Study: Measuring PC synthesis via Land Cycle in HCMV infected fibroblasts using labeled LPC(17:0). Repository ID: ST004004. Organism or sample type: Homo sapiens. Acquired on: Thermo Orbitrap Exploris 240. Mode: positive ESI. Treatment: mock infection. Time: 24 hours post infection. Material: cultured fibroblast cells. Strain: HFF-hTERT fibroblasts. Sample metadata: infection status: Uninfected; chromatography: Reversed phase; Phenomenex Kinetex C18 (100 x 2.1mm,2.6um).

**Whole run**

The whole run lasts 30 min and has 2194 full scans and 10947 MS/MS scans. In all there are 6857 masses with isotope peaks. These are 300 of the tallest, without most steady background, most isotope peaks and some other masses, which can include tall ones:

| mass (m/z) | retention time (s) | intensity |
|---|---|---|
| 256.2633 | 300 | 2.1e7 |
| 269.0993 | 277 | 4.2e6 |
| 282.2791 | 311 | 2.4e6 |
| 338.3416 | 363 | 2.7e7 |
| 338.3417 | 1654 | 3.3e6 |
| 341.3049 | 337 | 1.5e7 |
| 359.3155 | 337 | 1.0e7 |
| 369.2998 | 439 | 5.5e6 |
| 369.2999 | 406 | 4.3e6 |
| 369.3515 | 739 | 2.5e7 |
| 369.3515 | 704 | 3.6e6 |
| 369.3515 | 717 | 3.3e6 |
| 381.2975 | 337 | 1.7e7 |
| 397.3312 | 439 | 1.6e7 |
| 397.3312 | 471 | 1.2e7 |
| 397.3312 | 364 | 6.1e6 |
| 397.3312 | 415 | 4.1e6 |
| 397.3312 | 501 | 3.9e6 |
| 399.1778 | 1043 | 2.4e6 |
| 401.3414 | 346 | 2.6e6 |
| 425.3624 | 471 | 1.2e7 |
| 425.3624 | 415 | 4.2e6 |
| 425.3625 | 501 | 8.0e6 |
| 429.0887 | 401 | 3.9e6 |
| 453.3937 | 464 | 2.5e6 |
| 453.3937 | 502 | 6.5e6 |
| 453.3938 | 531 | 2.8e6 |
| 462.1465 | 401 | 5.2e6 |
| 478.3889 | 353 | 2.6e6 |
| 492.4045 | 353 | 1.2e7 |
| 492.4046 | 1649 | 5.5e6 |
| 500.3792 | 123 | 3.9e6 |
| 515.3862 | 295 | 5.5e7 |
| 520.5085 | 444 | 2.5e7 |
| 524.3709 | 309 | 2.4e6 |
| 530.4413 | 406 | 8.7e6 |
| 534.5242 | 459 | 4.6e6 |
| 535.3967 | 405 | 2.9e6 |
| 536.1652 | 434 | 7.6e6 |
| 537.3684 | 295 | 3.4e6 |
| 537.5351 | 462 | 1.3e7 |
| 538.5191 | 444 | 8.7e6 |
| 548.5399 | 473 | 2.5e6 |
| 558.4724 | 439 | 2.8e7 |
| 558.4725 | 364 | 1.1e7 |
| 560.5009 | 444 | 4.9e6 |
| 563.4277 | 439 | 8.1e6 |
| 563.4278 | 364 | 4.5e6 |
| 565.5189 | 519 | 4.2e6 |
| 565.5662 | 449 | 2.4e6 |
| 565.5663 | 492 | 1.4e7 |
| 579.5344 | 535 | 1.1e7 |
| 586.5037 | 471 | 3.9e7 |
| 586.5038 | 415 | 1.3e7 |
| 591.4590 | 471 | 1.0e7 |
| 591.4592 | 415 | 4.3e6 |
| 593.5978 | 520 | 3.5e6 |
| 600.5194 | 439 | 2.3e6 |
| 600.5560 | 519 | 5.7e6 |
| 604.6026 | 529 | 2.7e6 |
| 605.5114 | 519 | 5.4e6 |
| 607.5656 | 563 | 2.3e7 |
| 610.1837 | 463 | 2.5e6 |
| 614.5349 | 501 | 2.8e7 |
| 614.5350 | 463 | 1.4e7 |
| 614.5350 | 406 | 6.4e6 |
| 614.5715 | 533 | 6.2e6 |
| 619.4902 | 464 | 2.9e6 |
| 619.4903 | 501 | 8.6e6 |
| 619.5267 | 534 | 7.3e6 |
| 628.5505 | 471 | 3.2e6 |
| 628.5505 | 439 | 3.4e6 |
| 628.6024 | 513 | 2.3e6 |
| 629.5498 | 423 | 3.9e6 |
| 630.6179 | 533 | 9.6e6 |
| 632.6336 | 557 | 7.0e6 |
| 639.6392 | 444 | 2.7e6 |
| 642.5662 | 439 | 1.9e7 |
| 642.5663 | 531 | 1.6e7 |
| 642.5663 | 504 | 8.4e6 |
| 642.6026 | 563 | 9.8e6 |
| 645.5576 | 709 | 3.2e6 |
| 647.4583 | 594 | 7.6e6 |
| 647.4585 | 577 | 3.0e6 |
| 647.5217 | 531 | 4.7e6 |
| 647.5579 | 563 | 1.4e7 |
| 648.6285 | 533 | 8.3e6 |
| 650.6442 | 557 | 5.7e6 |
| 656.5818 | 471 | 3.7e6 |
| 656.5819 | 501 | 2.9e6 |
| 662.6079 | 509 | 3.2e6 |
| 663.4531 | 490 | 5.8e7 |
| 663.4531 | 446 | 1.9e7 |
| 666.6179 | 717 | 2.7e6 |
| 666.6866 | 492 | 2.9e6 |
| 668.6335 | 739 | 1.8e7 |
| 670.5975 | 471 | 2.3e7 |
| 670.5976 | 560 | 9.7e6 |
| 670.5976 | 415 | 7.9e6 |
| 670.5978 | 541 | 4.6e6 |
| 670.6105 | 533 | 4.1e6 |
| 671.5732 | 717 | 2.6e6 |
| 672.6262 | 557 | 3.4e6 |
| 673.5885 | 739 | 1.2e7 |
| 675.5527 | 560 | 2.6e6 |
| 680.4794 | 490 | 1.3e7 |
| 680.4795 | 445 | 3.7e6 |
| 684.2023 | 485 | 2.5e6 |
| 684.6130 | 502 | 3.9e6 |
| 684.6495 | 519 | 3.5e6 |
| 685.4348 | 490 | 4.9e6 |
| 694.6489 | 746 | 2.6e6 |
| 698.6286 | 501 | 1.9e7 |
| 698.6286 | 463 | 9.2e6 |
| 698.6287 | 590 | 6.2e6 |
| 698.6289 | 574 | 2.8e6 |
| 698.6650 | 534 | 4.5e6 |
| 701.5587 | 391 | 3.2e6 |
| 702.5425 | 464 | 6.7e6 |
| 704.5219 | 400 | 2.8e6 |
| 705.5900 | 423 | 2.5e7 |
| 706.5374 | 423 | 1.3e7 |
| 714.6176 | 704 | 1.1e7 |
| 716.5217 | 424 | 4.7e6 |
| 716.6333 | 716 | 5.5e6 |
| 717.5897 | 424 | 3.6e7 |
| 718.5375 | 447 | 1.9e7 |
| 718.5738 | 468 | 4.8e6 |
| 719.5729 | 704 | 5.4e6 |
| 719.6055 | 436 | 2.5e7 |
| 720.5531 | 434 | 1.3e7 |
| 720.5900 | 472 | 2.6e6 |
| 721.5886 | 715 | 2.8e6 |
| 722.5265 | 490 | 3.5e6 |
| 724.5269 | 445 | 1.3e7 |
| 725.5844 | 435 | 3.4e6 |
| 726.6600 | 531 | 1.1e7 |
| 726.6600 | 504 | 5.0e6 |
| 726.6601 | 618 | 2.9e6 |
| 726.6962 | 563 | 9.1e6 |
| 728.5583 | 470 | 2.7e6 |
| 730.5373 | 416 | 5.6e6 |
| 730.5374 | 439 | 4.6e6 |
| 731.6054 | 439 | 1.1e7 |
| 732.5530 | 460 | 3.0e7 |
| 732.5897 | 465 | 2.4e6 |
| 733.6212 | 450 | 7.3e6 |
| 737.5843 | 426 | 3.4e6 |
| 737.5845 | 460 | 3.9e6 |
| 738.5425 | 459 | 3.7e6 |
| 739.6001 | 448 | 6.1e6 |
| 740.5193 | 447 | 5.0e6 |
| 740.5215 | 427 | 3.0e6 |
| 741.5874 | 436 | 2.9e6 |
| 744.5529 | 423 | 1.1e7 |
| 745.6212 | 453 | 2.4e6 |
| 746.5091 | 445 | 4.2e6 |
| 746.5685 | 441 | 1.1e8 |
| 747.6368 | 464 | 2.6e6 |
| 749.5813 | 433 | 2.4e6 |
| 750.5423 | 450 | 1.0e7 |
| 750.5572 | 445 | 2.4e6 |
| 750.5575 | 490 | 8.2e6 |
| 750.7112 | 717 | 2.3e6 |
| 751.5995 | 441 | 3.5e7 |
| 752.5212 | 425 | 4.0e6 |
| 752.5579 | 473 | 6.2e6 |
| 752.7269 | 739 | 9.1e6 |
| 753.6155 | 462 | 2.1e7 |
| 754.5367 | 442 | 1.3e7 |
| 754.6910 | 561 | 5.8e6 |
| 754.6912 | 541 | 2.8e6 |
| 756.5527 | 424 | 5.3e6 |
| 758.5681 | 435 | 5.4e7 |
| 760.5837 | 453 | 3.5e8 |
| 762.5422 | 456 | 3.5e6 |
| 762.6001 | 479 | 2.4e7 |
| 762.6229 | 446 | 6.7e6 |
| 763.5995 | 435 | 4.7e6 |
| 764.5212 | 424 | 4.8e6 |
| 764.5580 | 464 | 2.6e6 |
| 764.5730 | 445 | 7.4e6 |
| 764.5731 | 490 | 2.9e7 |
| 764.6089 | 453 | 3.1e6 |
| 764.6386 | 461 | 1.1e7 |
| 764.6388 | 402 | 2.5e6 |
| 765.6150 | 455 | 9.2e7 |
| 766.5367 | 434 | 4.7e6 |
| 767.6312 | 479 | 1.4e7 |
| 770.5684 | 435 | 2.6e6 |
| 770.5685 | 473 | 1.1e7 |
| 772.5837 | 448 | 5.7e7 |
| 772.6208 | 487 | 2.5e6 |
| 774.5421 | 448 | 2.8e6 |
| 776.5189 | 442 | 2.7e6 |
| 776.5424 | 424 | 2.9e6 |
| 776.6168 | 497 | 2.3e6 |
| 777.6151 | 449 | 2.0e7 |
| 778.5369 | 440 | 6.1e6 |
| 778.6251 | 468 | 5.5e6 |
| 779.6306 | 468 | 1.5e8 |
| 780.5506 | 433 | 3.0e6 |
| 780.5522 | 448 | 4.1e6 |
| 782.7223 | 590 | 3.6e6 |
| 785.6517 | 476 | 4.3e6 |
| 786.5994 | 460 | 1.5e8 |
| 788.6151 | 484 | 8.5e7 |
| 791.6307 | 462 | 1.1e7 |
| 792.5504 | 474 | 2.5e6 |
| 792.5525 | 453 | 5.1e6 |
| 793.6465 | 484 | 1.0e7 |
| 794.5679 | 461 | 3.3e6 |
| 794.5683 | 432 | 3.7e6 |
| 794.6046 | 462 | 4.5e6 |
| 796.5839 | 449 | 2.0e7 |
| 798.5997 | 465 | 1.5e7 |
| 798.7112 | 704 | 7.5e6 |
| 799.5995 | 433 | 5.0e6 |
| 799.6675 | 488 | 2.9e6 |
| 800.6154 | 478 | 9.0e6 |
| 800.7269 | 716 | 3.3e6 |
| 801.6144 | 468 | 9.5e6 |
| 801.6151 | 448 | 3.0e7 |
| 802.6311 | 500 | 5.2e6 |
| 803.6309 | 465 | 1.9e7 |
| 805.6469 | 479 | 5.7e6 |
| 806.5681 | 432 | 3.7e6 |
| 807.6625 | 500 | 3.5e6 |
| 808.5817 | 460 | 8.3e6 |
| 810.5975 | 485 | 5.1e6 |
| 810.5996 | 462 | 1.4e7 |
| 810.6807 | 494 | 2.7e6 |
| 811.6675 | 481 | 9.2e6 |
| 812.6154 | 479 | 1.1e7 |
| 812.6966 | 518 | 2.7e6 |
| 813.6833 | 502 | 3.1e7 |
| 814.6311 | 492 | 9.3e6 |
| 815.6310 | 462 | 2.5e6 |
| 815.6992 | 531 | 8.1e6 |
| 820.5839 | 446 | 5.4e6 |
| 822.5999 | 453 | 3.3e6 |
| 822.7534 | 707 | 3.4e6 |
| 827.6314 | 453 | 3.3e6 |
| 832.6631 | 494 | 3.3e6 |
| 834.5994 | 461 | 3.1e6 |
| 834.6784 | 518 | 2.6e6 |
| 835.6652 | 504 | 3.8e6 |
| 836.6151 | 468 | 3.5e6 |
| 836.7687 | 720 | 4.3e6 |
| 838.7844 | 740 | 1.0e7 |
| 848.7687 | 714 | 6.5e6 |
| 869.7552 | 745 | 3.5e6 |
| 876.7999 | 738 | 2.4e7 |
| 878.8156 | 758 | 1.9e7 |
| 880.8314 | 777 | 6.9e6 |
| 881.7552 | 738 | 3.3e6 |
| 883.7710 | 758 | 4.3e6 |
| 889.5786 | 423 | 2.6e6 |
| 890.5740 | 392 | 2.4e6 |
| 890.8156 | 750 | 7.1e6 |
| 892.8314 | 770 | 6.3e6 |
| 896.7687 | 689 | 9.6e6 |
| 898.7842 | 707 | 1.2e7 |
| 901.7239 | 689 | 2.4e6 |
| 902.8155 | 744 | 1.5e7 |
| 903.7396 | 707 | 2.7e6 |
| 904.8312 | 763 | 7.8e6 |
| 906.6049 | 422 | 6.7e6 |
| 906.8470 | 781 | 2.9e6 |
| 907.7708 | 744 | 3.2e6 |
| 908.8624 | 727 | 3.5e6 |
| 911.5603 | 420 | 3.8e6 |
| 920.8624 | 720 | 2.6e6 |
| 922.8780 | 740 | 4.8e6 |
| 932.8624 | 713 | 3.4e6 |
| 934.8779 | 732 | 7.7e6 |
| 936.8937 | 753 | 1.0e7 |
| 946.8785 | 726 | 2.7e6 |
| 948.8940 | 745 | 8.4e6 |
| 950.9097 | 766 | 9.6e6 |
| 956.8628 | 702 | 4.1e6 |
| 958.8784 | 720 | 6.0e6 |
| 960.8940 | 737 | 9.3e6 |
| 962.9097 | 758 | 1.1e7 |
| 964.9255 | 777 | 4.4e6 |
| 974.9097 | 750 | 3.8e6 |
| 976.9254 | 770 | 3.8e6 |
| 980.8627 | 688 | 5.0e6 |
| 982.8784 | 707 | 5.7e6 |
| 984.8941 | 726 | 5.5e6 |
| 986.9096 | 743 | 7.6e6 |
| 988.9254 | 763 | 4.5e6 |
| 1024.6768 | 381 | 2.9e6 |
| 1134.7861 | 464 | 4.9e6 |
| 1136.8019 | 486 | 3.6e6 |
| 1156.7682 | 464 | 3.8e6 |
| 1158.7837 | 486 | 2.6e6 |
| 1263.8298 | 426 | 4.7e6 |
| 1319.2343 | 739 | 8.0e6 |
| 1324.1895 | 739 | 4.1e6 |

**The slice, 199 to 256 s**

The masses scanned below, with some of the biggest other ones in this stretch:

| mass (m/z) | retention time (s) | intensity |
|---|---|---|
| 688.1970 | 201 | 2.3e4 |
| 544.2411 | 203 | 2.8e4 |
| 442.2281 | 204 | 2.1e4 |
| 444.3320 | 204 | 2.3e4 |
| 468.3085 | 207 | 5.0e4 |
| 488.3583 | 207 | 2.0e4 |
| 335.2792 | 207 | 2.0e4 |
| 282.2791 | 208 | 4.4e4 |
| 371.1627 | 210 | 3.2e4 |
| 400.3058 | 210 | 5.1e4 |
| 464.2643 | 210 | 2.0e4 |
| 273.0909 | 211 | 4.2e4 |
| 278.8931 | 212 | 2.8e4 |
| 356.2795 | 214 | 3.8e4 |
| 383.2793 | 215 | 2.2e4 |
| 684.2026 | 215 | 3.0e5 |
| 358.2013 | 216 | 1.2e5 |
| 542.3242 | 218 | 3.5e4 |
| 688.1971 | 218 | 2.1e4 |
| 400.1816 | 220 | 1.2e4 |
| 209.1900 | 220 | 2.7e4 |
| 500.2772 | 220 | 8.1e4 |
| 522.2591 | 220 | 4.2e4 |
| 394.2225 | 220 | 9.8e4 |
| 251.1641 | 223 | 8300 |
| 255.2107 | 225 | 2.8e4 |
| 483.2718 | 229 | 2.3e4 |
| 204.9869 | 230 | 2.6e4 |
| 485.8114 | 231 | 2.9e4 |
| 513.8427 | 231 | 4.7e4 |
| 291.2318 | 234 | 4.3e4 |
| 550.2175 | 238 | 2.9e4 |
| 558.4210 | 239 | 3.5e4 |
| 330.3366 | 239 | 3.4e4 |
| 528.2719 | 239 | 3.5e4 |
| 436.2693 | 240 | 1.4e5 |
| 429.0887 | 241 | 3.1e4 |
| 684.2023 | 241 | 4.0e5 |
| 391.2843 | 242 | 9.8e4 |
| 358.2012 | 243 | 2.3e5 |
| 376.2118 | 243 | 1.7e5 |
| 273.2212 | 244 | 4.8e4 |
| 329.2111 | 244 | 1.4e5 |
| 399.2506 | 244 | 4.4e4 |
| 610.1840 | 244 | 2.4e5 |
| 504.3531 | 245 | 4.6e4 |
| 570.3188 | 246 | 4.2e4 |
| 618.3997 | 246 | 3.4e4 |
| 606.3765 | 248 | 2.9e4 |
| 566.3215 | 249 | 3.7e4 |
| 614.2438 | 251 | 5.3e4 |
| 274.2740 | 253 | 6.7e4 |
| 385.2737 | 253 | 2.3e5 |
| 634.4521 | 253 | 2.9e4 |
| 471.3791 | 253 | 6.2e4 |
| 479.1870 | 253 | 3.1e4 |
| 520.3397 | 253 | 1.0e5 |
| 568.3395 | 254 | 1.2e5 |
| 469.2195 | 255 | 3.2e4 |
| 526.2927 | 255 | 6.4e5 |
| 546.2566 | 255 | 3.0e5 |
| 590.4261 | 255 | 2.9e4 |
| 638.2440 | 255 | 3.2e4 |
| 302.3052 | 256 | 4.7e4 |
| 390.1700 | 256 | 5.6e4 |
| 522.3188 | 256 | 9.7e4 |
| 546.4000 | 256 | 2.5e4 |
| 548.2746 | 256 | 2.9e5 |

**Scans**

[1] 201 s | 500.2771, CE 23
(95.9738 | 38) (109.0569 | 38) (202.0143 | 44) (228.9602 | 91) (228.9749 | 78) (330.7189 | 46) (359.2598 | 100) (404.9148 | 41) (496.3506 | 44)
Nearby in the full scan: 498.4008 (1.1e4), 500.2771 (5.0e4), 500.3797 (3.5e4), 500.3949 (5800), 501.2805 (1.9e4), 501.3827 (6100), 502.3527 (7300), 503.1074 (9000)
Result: lysophosphatidylethanolamine; LPE 20:5; C25H42NO7P; [M+H]+. Double-bond position and branching are not determined.

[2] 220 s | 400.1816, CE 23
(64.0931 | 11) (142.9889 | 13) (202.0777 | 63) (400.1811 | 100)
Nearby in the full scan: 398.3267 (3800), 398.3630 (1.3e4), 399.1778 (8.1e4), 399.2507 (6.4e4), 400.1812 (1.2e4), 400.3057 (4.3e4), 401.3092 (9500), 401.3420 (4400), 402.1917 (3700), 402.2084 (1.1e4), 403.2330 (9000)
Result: Best ion formula, uncertain: C21H28NaO6+. The selected precursor is its M+1 isotope peak. The spectrum may be mixed.

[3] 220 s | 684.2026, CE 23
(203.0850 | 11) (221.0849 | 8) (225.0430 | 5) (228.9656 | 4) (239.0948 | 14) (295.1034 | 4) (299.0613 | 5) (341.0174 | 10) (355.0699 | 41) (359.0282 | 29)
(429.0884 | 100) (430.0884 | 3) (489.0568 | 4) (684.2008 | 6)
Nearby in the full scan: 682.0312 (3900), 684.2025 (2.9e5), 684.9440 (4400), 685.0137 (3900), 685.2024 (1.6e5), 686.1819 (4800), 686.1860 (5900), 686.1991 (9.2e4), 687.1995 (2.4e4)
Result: Likely siloxane background ion.

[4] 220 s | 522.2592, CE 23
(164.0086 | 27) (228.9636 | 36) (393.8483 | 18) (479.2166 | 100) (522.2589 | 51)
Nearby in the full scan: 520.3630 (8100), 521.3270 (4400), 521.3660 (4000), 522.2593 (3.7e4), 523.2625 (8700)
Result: This mass peaks at the same time as that of scan 1, and together they fit one molecule, C25H42NO7P, as [M+H]+ there and [M+Na]+ here. That would make the ion C25H42NNaO7P+.

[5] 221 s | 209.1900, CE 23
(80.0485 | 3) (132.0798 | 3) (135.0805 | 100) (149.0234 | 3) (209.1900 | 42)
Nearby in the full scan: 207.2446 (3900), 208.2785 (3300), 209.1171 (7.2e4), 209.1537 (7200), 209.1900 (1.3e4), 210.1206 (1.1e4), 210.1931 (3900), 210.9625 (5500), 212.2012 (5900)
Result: Best ion formula, uncertain: C14H25O+. This scan alone may not settle the call. The spectrum may be mixed.

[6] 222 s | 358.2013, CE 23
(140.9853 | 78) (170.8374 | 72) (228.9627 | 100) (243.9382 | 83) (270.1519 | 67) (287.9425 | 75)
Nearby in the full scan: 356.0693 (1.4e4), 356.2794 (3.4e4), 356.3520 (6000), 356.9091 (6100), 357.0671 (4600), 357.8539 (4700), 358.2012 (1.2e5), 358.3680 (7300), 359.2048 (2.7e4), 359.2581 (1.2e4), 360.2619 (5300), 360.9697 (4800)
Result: Best ion formula, uncertain: C21H28NO4+. This scan alone may not settle the call. Some main peaks are unassigned, so the spectrum may be mixed.

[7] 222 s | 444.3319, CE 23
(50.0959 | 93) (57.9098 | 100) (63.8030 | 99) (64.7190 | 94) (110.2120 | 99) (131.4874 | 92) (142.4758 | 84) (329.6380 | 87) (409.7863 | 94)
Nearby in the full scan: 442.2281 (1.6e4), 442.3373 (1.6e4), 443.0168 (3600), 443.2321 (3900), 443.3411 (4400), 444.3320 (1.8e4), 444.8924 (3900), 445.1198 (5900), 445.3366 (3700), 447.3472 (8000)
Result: Composition C24H46NO6+; not identified further. This scan alone may not settle the call. Some main peaks are unassigned, so the spectrum may be mixed.

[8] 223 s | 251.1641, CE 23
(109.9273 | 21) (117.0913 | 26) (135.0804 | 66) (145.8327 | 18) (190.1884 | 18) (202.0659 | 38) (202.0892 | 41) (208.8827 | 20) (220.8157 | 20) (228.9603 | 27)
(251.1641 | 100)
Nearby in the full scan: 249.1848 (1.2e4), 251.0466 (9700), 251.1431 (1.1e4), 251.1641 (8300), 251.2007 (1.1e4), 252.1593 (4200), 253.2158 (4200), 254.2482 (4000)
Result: Best ion formula, uncertain: C15H23O3+. The spectrum may be mixed.

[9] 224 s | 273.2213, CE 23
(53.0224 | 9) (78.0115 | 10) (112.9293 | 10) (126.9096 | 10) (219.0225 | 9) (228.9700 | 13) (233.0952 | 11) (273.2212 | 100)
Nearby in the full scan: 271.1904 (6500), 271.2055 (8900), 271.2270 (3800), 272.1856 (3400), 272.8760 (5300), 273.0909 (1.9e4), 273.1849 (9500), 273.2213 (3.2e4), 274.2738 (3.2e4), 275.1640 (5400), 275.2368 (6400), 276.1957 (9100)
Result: Best ion formula, uncertain: C19H29O+. This scan alone may not settle the call. The spectrum may be mixed.

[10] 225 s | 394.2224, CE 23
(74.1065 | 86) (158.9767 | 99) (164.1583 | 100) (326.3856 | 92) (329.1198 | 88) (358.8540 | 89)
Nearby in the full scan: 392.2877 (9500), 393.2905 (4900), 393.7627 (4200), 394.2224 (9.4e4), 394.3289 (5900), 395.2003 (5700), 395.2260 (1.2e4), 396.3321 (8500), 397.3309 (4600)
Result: Best ion formula, uncertain: C21H32NO6+. This ion alone may not settle the call. Some main peaks are unassigned, so the spectrum may be mixed.

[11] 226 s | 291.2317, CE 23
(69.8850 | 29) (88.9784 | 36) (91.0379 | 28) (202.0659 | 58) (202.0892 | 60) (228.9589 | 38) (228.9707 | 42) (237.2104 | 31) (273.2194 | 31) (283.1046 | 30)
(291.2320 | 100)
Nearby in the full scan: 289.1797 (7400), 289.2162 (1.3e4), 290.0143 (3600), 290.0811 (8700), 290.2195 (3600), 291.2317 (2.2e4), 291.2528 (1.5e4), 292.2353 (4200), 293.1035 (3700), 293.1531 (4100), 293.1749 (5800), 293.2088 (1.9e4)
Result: Composition C19H31O2+; not identified further. This scan alone may not settle the call. Some main peaks are unassigned, so the spectrum may be mixed.

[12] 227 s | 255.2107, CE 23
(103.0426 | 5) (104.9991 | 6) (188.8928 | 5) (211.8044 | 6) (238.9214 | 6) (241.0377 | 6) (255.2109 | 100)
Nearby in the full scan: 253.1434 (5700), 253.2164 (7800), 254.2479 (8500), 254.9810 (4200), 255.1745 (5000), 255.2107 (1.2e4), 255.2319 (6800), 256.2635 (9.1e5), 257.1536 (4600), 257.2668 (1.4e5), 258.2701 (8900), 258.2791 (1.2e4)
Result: Best ion formula, uncertain: C19H27+. This ion alone may not settle the call. The spectrum may be mixed.

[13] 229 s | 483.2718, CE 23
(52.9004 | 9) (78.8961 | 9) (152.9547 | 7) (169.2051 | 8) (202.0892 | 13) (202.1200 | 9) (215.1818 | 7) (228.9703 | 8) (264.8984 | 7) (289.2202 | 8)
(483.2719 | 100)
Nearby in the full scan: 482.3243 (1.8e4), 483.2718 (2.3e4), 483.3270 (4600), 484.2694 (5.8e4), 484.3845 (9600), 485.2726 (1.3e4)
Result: Best ion formula, uncertain: C29H39O6+. Possibly formed in the source.

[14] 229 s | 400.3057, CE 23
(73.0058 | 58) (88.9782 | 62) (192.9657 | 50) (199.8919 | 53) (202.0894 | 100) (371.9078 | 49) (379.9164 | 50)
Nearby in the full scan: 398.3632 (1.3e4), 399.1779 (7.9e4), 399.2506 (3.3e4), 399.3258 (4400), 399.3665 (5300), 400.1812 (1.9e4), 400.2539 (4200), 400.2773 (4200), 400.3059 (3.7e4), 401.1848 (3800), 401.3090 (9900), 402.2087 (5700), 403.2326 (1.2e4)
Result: Best ion formula, uncertain: C22H42NO5+. This scan alone may not settle the call.

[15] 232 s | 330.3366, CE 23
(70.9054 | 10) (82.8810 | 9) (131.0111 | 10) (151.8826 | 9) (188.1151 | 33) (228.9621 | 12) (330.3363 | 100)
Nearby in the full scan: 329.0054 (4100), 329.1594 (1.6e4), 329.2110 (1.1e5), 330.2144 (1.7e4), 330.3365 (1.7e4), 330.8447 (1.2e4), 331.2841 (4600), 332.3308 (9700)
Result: Best ion formula, uncertain: C20H44NO2+. The spectrum may be mixed.

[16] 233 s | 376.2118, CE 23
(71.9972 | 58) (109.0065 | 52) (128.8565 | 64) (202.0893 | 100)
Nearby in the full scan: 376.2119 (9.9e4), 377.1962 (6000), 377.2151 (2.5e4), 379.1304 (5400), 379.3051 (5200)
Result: Best ion formula, uncertain: C21H30NO5+. This scan alone may not settle the call. Some main peaks are unassigned, so the spectrum may be mixed.

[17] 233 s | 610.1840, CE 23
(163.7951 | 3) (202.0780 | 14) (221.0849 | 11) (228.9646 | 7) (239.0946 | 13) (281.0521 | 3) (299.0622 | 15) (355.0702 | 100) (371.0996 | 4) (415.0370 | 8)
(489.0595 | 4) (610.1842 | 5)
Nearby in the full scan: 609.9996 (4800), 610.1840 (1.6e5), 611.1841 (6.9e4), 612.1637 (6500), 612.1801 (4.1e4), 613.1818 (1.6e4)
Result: Likely siloxane background ion.

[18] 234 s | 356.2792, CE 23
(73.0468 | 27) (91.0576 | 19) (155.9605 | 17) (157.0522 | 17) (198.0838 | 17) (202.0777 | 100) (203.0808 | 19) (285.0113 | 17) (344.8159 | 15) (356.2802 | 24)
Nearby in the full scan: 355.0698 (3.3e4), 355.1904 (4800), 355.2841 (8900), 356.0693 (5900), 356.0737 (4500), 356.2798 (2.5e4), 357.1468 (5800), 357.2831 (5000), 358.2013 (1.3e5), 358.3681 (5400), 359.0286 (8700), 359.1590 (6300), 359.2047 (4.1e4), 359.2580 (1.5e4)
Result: Likely siloxane background ion. This scan alone may not settle the call.

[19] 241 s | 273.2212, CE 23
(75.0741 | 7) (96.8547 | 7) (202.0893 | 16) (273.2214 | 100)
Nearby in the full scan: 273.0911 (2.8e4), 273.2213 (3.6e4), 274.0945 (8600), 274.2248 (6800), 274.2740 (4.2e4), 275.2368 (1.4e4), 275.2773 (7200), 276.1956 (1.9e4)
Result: Best ion formula, uncertain: C19H29O+.

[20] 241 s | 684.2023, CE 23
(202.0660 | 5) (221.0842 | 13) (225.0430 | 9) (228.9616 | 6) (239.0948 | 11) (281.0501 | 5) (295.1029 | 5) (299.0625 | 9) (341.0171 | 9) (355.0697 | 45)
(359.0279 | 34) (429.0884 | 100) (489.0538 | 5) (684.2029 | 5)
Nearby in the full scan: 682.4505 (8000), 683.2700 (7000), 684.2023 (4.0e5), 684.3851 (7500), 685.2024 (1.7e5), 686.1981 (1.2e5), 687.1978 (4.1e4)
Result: Likely siloxane background ion.

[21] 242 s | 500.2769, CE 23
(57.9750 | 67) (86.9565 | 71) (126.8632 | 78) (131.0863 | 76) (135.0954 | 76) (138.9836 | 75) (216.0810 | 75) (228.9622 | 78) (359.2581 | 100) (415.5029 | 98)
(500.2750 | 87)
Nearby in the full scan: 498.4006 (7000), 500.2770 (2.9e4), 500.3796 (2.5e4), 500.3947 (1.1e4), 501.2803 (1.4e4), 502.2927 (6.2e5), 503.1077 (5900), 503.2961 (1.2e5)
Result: A weak lead: LPE 20:5, C25H42NO7P, [M+H]+. The spectrum may be mixed.

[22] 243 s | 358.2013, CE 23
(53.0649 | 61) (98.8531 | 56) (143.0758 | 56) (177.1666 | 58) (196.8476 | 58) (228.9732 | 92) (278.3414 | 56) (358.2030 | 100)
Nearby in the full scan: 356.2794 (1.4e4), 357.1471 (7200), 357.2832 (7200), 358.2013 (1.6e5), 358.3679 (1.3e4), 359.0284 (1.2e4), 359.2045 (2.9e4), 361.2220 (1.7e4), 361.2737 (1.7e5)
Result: Composition C21H28NO4+; not identified further. This scan alone may not settle the call.

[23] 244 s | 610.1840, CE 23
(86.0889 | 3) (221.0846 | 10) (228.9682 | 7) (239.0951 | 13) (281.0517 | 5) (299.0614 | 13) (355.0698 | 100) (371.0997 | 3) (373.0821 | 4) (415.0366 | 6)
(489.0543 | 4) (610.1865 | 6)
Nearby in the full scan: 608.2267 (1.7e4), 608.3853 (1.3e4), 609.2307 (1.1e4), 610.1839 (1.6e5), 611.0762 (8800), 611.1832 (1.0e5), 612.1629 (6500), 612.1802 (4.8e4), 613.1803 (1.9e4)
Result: Likely siloxane background ion.

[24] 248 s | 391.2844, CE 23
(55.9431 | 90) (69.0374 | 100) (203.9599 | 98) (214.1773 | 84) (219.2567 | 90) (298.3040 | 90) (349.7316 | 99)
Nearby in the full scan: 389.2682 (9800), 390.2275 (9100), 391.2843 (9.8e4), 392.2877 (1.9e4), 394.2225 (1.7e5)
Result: Best ion formula, uncertain: C24H39O4+. This scan alone may not settle the call. Some main peaks are unassigned, so the spectrum may be mixed.

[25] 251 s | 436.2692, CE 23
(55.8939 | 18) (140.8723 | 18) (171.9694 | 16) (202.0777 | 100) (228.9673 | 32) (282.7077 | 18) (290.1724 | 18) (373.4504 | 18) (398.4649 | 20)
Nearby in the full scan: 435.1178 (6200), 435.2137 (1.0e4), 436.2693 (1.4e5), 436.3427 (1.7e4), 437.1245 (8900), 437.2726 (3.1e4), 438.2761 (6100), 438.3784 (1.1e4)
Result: Best ion formula, uncertain: C24H38NO6+. This scan alone may not settle the call. Some main peaks are unassigned, so the spectrum may be mixed.

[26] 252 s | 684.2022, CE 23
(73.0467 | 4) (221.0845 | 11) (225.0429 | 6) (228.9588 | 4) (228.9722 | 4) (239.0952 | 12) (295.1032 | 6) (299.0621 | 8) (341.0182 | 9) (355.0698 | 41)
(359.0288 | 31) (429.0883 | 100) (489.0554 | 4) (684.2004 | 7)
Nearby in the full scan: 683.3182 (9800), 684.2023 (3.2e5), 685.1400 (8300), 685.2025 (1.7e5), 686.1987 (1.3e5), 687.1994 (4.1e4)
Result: Likely siloxane background ion.

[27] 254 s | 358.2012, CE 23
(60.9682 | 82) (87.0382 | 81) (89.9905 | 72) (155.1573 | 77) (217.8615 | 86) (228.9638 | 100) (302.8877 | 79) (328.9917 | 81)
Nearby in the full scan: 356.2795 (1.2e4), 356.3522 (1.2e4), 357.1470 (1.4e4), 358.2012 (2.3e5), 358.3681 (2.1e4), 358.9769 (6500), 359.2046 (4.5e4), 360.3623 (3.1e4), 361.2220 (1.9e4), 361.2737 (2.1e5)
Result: Composition C21H28NO4+; not identified further. This scan alone may not settle the call.

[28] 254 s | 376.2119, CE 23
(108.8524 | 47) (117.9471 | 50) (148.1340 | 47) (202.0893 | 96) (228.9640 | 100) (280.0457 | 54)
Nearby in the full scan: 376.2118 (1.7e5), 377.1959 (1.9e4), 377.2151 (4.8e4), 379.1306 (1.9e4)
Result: Best ion formula, uncertain: C21H30NO5+. This ion alone may not settle the call. Some main peaks are unassigned, so the spectrum may be mixed.

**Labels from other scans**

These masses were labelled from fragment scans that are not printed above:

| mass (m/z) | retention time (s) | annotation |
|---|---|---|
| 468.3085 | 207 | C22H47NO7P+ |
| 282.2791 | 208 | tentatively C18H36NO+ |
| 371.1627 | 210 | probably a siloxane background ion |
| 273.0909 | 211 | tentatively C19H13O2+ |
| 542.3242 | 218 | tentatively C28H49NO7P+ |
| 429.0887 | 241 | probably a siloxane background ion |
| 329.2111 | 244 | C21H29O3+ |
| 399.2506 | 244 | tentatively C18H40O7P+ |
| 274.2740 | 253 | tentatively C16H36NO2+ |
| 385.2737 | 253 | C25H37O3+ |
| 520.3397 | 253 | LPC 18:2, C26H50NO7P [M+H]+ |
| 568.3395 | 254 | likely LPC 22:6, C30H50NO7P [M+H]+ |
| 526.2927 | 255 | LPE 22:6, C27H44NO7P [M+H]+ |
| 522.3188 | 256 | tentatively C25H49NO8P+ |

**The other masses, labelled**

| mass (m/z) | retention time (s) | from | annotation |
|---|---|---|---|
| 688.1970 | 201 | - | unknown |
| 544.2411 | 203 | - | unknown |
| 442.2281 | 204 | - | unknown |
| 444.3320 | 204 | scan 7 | probably C24H46NO6+ (the spectrum may be mixed) |
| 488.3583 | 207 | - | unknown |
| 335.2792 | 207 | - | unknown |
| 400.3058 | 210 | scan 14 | tentatively C22H42NO5+ |
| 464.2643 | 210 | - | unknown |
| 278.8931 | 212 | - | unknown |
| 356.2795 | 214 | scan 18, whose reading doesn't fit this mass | unknown |
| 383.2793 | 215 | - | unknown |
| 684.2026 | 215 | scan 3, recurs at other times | probably a siloxane background ion (perhaps background, or a peak's tail) |
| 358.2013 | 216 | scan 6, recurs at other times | tentatively C21H28NO4+ (the spectrum may be mixed) (perhaps background, or a peak's tail) |
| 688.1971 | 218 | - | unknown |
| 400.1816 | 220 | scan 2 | perhaps an isotope peak of C21H28NaO6+ |
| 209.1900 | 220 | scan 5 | tentatively C14H25O+ (the spectrum may be mixed) |
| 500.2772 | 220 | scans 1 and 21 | LPE 20:5, C25H42NO7P [M+H]+ |
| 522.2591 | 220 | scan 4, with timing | probably [M+Na]+ of the molecule that gives 500.2772 (LPE 20:5) |
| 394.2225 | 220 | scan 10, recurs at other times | tentatively C21H32NO6+ (the spectrum may be mixed) (perhaps background, or a peak's tail) |
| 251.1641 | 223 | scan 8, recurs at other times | tentatively C15H23O3+ (the spectrum may be mixed) (perhaps background, or a peak's tail) |
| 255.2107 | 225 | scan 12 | tentatively C19H27+ (the spectrum may be mixed) |
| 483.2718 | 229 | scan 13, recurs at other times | tentatively C29H39O6+ (perhaps background, or a peak's tail) |
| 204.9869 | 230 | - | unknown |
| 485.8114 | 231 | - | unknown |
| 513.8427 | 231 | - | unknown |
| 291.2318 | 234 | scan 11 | probably C19H31O2+ (the spectrum may be mixed) |
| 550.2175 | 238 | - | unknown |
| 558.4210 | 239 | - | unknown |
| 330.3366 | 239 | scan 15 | tentatively C20H44NO2+ (the spectrum may be mixed) |
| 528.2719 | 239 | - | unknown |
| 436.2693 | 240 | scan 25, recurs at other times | tentatively C24H38NO6+ (the spectrum may be mixed) (perhaps background, or a peak's tail) |
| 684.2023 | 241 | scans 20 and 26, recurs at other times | probably a siloxane background ion (perhaps background, or a peak's tail) |
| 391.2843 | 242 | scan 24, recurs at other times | tentatively C24H39O4+ (the spectrum may be mixed) (perhaps background, or a peak's tail) |
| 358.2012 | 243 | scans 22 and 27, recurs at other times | probably C21H28NO4+ (perhaps background, or a peak's tail) |
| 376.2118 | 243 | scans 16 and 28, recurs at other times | tentatively C21H30NO5+ (the spectrum may be mixed) (perhaps background, or a peak's tail) |
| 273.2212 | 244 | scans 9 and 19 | tentatively C19H29O+ (the spectrum may be mixed) |
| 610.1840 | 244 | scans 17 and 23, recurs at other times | probably a siloxane background ion (perhaps background, or a peak's tail) |
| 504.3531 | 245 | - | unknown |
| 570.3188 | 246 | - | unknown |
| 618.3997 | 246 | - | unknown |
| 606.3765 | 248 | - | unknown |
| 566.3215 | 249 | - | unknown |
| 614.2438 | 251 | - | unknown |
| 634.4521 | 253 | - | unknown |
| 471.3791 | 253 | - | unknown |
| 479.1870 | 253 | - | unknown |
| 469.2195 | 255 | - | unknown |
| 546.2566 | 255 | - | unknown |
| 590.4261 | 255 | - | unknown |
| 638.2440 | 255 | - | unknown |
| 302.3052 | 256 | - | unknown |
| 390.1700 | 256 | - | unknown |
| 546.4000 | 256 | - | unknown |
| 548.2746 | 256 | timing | probably [M+Na]+ of the molecule that gives 526.2927 (LPE 22:6) |

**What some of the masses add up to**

- At 220 s, 2 masses probably come from one molecule, LPE 20:5 (C25H42NO7P): 500.2772 [M+H]+ and 522.2591 [M+Na]+.
- At 255 s, 2 masses probably come from one molecule, LPE 22:6 (C27H44NO7P): 526.2927 [M+H]+ and 548.2746 [M+Na]+.